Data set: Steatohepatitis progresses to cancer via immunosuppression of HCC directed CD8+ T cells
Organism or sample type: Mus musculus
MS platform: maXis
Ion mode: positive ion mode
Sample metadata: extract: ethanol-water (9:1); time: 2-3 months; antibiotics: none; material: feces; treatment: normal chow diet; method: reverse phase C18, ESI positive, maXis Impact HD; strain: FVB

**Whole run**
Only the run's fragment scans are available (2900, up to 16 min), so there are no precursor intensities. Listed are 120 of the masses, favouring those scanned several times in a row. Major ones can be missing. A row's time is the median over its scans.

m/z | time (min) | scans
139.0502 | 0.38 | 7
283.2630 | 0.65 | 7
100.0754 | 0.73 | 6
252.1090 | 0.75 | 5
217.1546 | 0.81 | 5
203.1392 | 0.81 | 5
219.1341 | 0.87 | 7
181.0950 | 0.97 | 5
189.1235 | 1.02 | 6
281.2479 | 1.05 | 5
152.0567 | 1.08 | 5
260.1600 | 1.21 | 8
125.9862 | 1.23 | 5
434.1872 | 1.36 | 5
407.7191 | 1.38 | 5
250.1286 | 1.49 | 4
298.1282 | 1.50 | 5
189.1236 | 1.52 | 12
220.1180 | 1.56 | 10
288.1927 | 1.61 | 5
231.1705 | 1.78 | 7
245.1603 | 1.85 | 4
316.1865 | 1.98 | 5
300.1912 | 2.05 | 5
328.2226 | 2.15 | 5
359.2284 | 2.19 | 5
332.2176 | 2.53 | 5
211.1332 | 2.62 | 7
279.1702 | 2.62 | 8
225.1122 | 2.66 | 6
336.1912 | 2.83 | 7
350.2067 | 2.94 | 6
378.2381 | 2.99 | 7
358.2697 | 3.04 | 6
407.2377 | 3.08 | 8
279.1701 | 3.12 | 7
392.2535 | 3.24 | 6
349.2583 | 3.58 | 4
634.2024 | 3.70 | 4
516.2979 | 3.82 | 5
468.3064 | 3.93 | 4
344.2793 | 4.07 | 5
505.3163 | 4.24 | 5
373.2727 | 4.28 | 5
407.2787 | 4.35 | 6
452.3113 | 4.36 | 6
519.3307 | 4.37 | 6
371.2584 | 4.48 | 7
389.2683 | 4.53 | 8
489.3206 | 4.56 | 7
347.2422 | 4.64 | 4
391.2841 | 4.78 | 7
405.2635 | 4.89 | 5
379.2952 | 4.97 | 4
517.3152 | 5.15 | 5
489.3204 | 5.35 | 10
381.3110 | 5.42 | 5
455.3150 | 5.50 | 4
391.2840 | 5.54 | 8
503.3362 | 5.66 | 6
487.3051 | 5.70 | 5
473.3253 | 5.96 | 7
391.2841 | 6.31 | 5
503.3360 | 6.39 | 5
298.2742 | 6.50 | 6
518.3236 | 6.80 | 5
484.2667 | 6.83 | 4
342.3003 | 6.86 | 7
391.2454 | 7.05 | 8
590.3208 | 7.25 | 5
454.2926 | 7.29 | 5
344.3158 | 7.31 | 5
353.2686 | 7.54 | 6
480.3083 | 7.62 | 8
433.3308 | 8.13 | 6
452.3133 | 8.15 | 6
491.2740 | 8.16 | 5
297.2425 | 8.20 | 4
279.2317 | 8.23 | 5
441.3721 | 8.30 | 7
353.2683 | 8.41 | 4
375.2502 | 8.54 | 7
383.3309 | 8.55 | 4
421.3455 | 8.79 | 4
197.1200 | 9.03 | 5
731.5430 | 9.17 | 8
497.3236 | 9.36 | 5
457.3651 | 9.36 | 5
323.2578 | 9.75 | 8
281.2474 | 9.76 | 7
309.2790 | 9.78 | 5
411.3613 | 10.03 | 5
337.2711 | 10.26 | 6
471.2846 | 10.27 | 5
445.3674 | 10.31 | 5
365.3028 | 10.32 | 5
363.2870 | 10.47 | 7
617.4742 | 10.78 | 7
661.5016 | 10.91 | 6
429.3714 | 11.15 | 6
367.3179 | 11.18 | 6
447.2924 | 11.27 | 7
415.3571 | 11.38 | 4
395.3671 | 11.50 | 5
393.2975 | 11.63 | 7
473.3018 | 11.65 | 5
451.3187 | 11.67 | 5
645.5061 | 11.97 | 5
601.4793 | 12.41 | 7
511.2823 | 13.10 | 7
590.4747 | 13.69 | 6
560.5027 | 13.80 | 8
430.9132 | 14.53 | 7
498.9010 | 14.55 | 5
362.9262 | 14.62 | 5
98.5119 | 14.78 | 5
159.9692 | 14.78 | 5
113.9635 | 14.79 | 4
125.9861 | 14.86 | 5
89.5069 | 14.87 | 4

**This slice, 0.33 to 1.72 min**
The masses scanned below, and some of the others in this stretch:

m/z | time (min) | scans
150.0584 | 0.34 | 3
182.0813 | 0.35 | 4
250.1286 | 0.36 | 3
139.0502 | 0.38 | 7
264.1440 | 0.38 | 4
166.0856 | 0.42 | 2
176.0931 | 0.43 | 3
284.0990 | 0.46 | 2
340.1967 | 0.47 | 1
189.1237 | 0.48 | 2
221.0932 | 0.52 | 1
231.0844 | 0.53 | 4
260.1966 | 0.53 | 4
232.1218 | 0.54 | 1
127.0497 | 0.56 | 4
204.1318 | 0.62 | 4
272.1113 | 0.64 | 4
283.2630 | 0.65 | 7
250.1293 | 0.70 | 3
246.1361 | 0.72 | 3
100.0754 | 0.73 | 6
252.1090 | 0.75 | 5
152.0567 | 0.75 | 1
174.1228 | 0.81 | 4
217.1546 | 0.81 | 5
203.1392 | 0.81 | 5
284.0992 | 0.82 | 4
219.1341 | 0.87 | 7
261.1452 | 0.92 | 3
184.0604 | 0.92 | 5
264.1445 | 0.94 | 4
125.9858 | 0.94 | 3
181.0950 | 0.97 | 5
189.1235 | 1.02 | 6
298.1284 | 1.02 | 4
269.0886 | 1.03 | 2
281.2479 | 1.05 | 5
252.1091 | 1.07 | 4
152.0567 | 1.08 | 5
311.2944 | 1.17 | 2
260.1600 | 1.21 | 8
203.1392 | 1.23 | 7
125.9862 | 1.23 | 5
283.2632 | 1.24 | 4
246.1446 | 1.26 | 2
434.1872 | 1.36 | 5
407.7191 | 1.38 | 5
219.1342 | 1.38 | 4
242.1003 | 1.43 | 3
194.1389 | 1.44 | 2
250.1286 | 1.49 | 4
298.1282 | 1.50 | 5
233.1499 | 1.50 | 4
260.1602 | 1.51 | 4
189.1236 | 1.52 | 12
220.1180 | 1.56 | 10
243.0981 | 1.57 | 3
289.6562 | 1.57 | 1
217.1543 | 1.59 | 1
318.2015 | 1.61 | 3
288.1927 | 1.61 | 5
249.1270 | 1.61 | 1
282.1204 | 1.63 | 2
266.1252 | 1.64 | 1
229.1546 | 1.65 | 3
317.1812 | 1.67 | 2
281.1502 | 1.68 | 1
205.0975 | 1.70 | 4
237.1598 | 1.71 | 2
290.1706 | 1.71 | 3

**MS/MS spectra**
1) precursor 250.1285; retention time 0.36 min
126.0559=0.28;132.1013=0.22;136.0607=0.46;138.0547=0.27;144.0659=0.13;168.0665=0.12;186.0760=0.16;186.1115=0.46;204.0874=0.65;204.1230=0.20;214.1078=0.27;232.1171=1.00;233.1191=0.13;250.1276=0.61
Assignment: C10H20NO6+; most likely C10H19NO6 as [M+H]+. No structure assigned. (p = 0.94).
Candidates for C10H19NO6 [M+H]+, with the chance of each:
  CC(C)C(NCC(=O)C(O)C(O)CO)C(=O)O, p=23%
  O=C(O)C1CCCN1CC(O)C(O)C(O)CO, p=9%
  Conagenin, CC(O)C(C)C(O)C(=O)NC(C)(CO)C(=O)O, p=4%
  other, p=64%
Assigned peaks:
  126.0559: C6H8NO2+
  132.1013: C6H14NO2+
  136.0607: C4H10NO4+
  138.0547: C7H8NO2+
  144.0659: C6H10NO3+
  168.0665: C8H10NO3+
  186.0760: C8H12NO4+
  186.1115: C9H16NO3+ loss of CH2O2 + H2O
  204.0874: C8H14NO5+ loss of C2H6O
  204.1230: C9H18NO4+ loss of CH2O2
  214.1078: C10H16NO4+ loss of 2 H2O
  232.1171: C10H18NO5+ loss of H2O
  250.1276: C10H20NO6+ (precursor)

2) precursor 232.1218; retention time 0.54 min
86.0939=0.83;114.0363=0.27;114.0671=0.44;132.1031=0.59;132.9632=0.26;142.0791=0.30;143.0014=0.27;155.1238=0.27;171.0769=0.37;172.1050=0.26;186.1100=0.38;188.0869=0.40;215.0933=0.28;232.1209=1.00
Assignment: No formula scored well. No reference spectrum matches.

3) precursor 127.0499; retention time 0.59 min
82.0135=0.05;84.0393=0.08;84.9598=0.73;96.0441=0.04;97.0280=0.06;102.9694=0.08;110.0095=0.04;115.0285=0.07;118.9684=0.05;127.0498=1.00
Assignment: Tentative composition C5H7N2O2+.

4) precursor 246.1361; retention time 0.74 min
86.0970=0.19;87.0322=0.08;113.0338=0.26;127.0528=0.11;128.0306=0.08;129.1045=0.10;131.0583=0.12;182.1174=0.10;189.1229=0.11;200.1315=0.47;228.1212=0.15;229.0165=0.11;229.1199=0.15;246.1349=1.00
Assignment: Precursor loses CH2O2 to 200.1315. Small ions: 86.0970 C5H12N+. No formula scored well. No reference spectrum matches.

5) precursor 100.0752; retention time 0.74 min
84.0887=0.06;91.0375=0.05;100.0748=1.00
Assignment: Tentative composition C5H10NO+. Possibly formed in the source.

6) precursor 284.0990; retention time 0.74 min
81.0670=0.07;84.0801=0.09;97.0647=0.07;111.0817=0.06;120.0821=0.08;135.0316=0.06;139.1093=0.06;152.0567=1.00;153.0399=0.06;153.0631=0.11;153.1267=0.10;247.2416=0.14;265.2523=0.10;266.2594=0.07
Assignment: C10H14N5O5+; most likely C10H13N5O5 as [M+H]+. No structure assigned. (p = 0.72).
Assigned peaks:
  84.0801: C5H10N+
  97.0647: C6H9O+
  152.0567: C5H6N5O+
  153.0399: C5H5N4O2+

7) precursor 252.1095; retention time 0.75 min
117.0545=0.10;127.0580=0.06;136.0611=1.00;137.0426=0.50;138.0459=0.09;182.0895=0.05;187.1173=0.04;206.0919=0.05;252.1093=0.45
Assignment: C10H14N5O3+; most likely C10H13N5O3 as [M+H]+. No structure assigned. A better scan would help confirm this. (p = 0.93).
Candidates for C10H13N5O3 [M+H]+, with the chance of each:
  cordycepin, Nc1ncnc2c1ncn2C1OC(CO)CC1O, p=15%
  Deoxyadenosine, Nc1ncnc2c1ncn2C1CC(O)C(CO)O1, p=10%
  Oxetanocin A, Nc1ncnc2c1ncn2C1OC(CO)C1CO, p=5%
  5'-deoxyadenosine, CC1OC(n2cnc3c(N)ncnc32)C(O)C1O, p=3%
  other, p=67%
Assigned peaks:
  117.0545: C5H9O3+
  136.0611: C5H6N5+
  252.1093: C10H14N5O3+ (precursor)

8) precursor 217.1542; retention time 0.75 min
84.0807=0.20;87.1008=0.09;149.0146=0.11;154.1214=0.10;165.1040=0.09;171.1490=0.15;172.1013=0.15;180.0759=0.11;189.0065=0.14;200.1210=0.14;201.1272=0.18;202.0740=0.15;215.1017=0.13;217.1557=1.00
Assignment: Ion formula C10H21N2O3+; adduct and structure open. A better scan would help confirm this.

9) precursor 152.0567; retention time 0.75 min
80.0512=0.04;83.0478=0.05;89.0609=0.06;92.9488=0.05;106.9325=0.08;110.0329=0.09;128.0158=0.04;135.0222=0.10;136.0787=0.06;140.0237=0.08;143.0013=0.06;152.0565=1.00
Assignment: Tentative composition C5H6N5O+. A better scan would help confirm this.

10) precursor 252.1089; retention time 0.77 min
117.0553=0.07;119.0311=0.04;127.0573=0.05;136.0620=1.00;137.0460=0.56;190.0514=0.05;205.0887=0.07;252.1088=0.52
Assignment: C10H14N5O3+; most likely C10H13N5O3 as [M+H]+. No structure assigned. A better scan would help confirm this. (p = 0.84).
Candidates for C10H13N5O3 [M+H]+, with the chance of each:
  Oxetanocin A, Nc1ncnc2c1ncn2C1OC(CO)C1CO, p=6%
  cordycepin, Nc1ncnc2c1ncn2C1OC(CO)CC1O, p=4%
  other, p=90%
Assigned peaks:
  117.0553: C5H9O3+
  136.0620: C5H6N5+
  137.0460: C5H5N4O+
  252.1088: C10H14N5O3+ (precursor)

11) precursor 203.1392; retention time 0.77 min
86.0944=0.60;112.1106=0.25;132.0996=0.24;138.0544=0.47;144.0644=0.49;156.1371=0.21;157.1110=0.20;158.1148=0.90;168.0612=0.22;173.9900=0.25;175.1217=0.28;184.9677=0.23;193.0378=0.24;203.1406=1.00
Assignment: No formula scored well. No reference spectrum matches.

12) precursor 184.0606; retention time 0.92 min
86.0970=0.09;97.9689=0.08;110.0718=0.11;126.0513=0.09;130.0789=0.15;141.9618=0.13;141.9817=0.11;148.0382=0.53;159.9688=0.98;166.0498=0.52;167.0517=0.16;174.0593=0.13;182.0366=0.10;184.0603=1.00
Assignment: Tentative composition C8H10NO4+.

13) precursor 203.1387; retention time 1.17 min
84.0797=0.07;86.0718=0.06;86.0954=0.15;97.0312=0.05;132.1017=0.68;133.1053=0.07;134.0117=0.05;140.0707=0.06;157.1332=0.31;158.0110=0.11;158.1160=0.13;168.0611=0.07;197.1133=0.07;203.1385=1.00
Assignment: C9H19N2O3+; most likely C9H18N2O3 as [M+H]+. No structure assigned. (p = 0.93). Class: Carboxylic acids and derivatives.
Candidates for C9H18N2O3 [M+H]+, with the chance of each:
  Ala-Leu, CC(C)CC(NC(=O)C(C)N)C(=O)O, p=26%
  Ala-Ile, CCC(C)C(NC(=O)C(C)N)C(=O)O, p=14%
  H-Beta-Ala-Leu-OH, CC(C)CC(NC(=O)CCN)C(=O)O, p=4%
  other, p=56%
Assigned peaks:
  132.1017: C6H14NO2+ loss of C3H5NO
  140.0707: C7H10NO2+
  157.1332: C8H17N2O+ loss of CH2O2
  203.1385: C9H19N2O3+ (precursor)

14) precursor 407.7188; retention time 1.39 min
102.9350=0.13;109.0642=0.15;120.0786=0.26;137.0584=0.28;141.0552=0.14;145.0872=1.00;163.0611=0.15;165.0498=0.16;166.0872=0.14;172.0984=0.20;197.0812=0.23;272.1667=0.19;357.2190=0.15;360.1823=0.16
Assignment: Small ions: 141.0552 C7H9O3+. No formula scored well. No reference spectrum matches.

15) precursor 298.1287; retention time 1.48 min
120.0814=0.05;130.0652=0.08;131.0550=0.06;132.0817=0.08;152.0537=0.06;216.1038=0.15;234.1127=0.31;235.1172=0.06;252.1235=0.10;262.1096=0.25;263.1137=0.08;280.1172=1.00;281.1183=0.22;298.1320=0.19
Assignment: Ion formula C14H20NO6+; adduct and structure open. A better scan would help confirm this. (p = 0.95).
Assigned peaks:
  120.0814: C8H10N+
  130.0652: C9H8N+
  132.0817: C9H10N+
  234.1127: C13H16NO3+ loss of CH2O2 + H2O
  252.1235: C13H18NO4+ loss of CH2O2
  280.1172: C14H18NO5+ loss of H2O

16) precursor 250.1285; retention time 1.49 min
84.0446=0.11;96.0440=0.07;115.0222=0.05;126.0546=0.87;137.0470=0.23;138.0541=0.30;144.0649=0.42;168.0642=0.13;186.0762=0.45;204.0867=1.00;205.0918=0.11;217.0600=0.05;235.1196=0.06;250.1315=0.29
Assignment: Tentatively CCOC1OC(CO)C(O)C(O)C1NC(C)=O (C10H19NO6, [M+H]+). (p = 0.60). Class: Organooxygen compounds.
Candidates for C10H19NO6 [M+H]+, with the chance of each:
  CCOC1OC(CO)C(O)C(O)C1NC(C)=O, p=60%
  other, p=40%
Assigned peaks:
  84.0446: C4H6NO+
  96.0440: C5H6NO+
  126.0546: C6H8NO2+
  137.0470: C7H7NO2+•
  138.0541: C7H8NO2+
  144.0649: C6H10NO3+
  186.0762: C8H12NO4+
  204.0867: C8H14NO5+ loss of C2H6O

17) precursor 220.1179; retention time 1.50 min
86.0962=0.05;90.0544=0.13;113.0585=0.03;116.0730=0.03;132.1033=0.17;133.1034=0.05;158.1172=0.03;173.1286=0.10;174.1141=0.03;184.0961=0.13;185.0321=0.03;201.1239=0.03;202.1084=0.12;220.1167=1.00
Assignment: Ion formula C9H18NO5+; adduct and structure open.

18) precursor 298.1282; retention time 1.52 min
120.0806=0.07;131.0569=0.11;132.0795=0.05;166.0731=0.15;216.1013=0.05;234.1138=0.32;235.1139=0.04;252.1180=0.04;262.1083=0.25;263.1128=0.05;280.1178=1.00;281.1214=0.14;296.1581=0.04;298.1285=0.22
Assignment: C14H20NO6+; most likely C14H19NO6 as [M+H]+. No structure assigned. A better scan would help confirm this. (p = 0.92).
Candidates for C14H19NO6 [M+H]+, with the chance of each:
  O=C(O)C(Cc1ccccc1)NCC(=O)C(O)C(O)CO, p=13%
  other, p=87%
Assigned peaks:
  120.0806: C8H10N+
  216.1013: C13H14NO2+
  262.1083: C14H16NO4+ loss of 2 H2O
  280.1178: C14H18NO5+ loss of H2O
  298.1285: C14H20NO6+ (precursor)

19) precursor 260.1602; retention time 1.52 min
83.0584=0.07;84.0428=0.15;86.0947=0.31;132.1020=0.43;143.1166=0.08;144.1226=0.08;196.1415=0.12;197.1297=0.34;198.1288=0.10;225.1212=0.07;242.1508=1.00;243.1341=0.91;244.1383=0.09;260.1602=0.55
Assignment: C11H22N3O4+; most likely C11H21N3O4 as [M+H]+. No structure assigned. A better scan would help confirm this. (p = 0.76).
Candidates, with the chance of each:
  Pyroglutamylleucine, CC(C)CC(NC(=O)C1CCC(=O)N1)C(=O)O as [M+NH4]+, p=18%
  CC(C)CC(NC(=O)CCC(N)C(N)=O)C(=O)O as [M+H]+ (in silico), p=3%
  other, p=79%
Assigned peaks:
  132.1020: C6H14NO2+
  242.1508: C11H20N3O3+ loss of H2O
  243.1341: C11H19N2O4+ loss of NH3
  260.1602: C11H22N3O4+ (precursor)

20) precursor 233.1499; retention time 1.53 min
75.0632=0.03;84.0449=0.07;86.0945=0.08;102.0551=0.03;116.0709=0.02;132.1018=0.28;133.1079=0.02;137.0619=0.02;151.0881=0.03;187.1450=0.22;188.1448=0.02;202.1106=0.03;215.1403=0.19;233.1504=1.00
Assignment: C10H21N2O4+; most likely C10H20N2O4 as [M+H]+. No structure assigned. (p = 0.89).
Assigned peaks:
  84.0449: C4H6NO+
  102.0551: C4H8NO2+
  116.0709: C5H10NO2+
  132.1018: C6H14NO2+
  187.1450: C9H19N2O2+ loss of CH2O2
  233.1504: C10H21N2O4+ (precursor)

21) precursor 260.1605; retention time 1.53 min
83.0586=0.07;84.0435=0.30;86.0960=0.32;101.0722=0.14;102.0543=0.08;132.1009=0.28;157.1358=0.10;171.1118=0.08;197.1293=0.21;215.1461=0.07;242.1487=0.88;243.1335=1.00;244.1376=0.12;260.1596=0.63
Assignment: C11H22N3O4+; most likely C11H21N3O4 as [M+H]+. No structure assigned. (p = 0.89). Class: Carboxylic acids and derivatives. A better scan would help confirm this.
Assigned peaks:
  84.0435: C4H6NO+
  86.0960: C5H12N+
  102.0543: C4H8NO2+
  132.1009: C6H14NO2+
  171.1118: C8H15N2O2+ loss of C3H7NO2
  197.1293: C10H17N2O2+ loss of CH5NO2
  243.1335: C11H19N2O4+ loss of NH3
  260.1596: C11H22N3O4+ (precursor)

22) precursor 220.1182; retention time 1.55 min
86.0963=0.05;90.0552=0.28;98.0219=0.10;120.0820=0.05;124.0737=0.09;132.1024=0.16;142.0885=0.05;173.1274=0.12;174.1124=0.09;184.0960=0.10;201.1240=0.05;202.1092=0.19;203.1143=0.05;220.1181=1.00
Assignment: Tentatively pantothenic acid, CC(C)(CO)C(O)C(=O)NCCC(=O)O (C9H17NO5, [M+H]+).

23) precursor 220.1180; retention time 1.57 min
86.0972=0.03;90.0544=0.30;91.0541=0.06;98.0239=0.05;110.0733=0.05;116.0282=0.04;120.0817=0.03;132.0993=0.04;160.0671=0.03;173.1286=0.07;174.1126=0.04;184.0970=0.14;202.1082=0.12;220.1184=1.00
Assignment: Tentatively pantothenic acid, CC(C)(CO)C(O)C(=O)NCCC(=O)O (C9H17NO5, [M+H]+). (p = 0.58).
Candidates for C9H17NO5 [M+H]+, with the chance of each:
  pantothenic acid, CC(C)(CO)C(O)C(=O)NCCC(=O)O, p=58%
  other, p=42%
Assigned peaks:
  86.0972: C5H12N+
  90.0544: C3H8NO2+
  91.0541: C7H7+
  98.0239: C4H4NO2+
  120.0817: C8H10N+
  174.1126: C8H16NO3+ loss of CH2O2
  184.0970: C9H14NO3+ loss of 2 H2O
  202.1082: C9H16NO4+ loss of H2O
  220.1184: C9H18NO5+ (precursor)

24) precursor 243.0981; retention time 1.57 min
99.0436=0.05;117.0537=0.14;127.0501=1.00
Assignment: C10H15N2O5+; most likely C10H14N2O5 as [M+H]+. No structure assigned. A better scan would help confirm this. (p = 0.76).
Assigned peaks:
  99.0436: C5H7O2+
  117.0537: C5H9O3+
  127.0501: C5H7N2O2+

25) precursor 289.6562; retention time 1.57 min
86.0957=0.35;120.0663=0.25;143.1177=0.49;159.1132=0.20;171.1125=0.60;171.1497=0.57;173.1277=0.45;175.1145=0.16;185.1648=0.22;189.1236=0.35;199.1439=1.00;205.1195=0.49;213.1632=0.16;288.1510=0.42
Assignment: Small ions: 86.0957 C5H12N+. Possible markers: 86.0957 (leucine or isoleucine immonium). No formula scored well. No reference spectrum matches.

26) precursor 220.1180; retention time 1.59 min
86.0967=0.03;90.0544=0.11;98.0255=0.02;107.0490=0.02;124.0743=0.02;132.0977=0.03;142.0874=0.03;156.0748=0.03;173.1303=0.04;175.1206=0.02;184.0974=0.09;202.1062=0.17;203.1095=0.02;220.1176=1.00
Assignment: Ion formula C9H18NO5+; adduct and structure open. A better scan would help confirm this.

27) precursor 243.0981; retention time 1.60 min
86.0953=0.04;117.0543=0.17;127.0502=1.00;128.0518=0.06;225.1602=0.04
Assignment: Likely Thymidine, Cc1cn(C2CC(O)C(CO)O2)c(=O)[nH]c1=O (C10H14N2O5, [M+H]+). (p = 0.76).
Candidates for C10H14N2O5 [M+H]+, with the chance of each:
  Thymidine, Cc1cn(C2CC(O)C(CO)O2)c(=O)[nH]c1=O, p=76%
  CC=C1C(=O)NC(=O)N1C1CC(O)C(CO)O1, p=4%
  other, p=20%
Assigned peaks:
  117.0543: C5H9O3+
  127.0502: C5H7N2O2+

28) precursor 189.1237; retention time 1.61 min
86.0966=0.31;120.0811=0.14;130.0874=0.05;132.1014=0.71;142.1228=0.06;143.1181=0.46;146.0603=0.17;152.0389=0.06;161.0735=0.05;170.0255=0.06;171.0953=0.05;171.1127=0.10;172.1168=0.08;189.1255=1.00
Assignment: Precursor loses H2O to 171.1127, CH2O2 to 143.1181. Ranked ion formulas (unconfirmed): C8H17N2O3+ 0.94. If right, neutral C8H16N2O3, [M+H]+. Assuming C8H17N2O3+: fragments: 171.1127 C8H15N2O2+, 143.1181 C7H15N2O+, 132.1014 C6H14NO2+, 86.0966 C5H12N+. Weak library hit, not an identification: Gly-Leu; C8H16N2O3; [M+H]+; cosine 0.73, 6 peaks.

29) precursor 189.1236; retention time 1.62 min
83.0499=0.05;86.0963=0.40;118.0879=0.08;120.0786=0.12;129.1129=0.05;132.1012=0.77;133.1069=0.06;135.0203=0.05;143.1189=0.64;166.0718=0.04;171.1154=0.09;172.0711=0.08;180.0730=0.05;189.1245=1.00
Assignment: Tentatively Gly-Leu, CC(C)CC(NC(=O)CN)C(=O)O or a related isomer (C8H16N2O3, [M+H]+). (p = 0.55). Class: Carboxylic acids and derivatives. A better scan would help confirm this.
Assigned peaks:
  83.0499: C5H7O+
  86.0963: C5H12N+
  132.1012: C6H14NO2+ loss of C2H3NO
  189.1245: C8H17N2O3+ (precursor)

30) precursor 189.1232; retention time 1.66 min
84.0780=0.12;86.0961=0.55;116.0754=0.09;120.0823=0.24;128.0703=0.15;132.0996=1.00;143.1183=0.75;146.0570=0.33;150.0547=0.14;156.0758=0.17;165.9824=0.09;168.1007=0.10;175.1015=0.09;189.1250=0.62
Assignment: Precursor loses CH2O2 to 143.1183. Small ions: 143.1183 C7H15N2O+, 86.0961 C5H12N+. Possible markers: 86.0961 (leucine or isoleucine immonium). No formula scored well. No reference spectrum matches.

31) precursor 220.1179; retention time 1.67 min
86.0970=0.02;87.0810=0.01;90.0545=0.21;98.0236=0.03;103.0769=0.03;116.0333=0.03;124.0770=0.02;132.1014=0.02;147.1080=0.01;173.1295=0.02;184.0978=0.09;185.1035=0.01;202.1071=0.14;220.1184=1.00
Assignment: Likely pantothenic acid, CC(C)(CO)C(O)C(=O)NCCC(=O)O (C9H17NO5, [M+H]+). (p = 0.87). Class: Organooxygen compounds. A better scan would help confirm this.
Candidates for C9H17NO5 [M+H]+, with the chance of each:
  pantothenic acid, CC(C)(CO)C(O)C(=O)NCCC(=O)O, p=87%
  other, p=13%
Assigned peaks:
  86.0970: C5H12N+
  87.0810: C5H11O+
  90.0545: C3H8NO2+
  98.0236: C4H4NO2+
  116.0333: C4H6NO3+
  132.1014: C6H14NO2+ loss of C3H4O3
  202.1071: C9H16NO4+ loss of H2O
  220.1184: C9H18NO5+ (precursor)

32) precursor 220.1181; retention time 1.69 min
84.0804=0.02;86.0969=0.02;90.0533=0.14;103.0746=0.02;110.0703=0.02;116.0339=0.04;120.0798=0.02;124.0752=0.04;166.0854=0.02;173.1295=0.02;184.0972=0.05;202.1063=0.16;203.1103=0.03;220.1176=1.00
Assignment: Ion formula C9H18NO5+; adduct and structure open. A better scan would help confirm this.

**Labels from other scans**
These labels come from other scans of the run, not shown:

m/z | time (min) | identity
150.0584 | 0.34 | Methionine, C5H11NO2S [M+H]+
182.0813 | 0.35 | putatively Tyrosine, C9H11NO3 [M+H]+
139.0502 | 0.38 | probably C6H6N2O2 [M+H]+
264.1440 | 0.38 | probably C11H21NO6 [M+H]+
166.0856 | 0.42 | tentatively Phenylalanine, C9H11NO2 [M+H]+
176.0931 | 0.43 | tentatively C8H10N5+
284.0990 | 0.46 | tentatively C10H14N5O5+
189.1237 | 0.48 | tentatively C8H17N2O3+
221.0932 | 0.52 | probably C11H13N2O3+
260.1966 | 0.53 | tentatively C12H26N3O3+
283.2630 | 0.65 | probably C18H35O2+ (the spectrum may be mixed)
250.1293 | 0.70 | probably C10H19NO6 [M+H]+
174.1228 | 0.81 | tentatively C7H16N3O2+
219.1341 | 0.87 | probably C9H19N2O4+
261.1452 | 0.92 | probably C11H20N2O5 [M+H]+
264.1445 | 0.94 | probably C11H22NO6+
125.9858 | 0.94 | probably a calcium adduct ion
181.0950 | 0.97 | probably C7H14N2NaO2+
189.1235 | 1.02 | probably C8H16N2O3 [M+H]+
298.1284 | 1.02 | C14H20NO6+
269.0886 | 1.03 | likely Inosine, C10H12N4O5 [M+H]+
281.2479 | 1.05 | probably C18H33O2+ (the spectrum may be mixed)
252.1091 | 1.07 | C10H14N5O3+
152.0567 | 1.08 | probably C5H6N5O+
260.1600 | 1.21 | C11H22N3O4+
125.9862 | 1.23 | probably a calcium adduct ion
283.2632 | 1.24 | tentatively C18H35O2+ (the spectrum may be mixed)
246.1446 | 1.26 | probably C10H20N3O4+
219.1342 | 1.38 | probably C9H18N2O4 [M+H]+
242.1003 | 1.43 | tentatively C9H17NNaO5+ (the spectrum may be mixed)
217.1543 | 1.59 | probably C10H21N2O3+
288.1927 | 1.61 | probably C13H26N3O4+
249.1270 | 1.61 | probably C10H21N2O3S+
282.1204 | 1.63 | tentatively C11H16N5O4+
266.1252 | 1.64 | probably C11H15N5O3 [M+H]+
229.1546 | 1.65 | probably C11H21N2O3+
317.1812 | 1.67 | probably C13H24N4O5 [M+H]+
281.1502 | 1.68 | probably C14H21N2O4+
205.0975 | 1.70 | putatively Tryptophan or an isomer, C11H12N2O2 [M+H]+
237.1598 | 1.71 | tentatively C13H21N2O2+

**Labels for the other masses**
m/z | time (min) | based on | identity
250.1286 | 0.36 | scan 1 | probably C10H19NO6 [M+H]+
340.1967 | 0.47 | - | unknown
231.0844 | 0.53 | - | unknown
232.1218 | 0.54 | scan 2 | unknown
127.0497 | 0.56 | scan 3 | tentatively C5H7N2O2+
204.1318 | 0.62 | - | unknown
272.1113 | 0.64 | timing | probably [M+Na]+ of the molecule that gives 250.1293 (C10H19NO6)
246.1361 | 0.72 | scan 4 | unknown
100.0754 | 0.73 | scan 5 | tentatively C5H10NO+
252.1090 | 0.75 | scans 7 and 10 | probably C10H13N5O3 [M+H]+
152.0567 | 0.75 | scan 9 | tentatively C5H6N5O+
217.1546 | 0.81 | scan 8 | probably C10H21N2O3+
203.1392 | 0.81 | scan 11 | unknown
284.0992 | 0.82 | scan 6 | probably C10H13N5O5 [M+H]+
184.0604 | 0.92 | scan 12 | tentatively C8H10NO4+
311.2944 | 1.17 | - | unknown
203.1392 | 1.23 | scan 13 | probably C9H18N2O3 [M+H]+
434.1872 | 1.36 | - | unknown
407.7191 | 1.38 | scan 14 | unknown
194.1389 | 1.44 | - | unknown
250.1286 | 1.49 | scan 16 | tentatively CCOC1OC(CO)C(O)C(O)C1NC(C)=O, C10H19NO6 [M+H]+
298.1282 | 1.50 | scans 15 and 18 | probably C14H19NO6 [M+H]+
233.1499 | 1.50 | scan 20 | probably C10H20N2O4 [M+H]+
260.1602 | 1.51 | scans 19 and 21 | probably C11H21N3O4 [M+H]+
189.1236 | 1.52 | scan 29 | tentatively Gly-Leu or an isomer, C8H16N2O3 [M+H]+
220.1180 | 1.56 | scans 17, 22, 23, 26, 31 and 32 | likely pantothenic acid, C9H17NO5 [M+H]+
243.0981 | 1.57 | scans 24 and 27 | likely Thymidine, C10H14N2O5 [M+H]+
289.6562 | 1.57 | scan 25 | unknown
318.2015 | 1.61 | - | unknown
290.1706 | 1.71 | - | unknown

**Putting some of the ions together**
- At 0.70 min, 2 masses probably come from one molecule, C10H19NO6: 250.1293 [M+H]+ and 272.1113 [M+Na]+.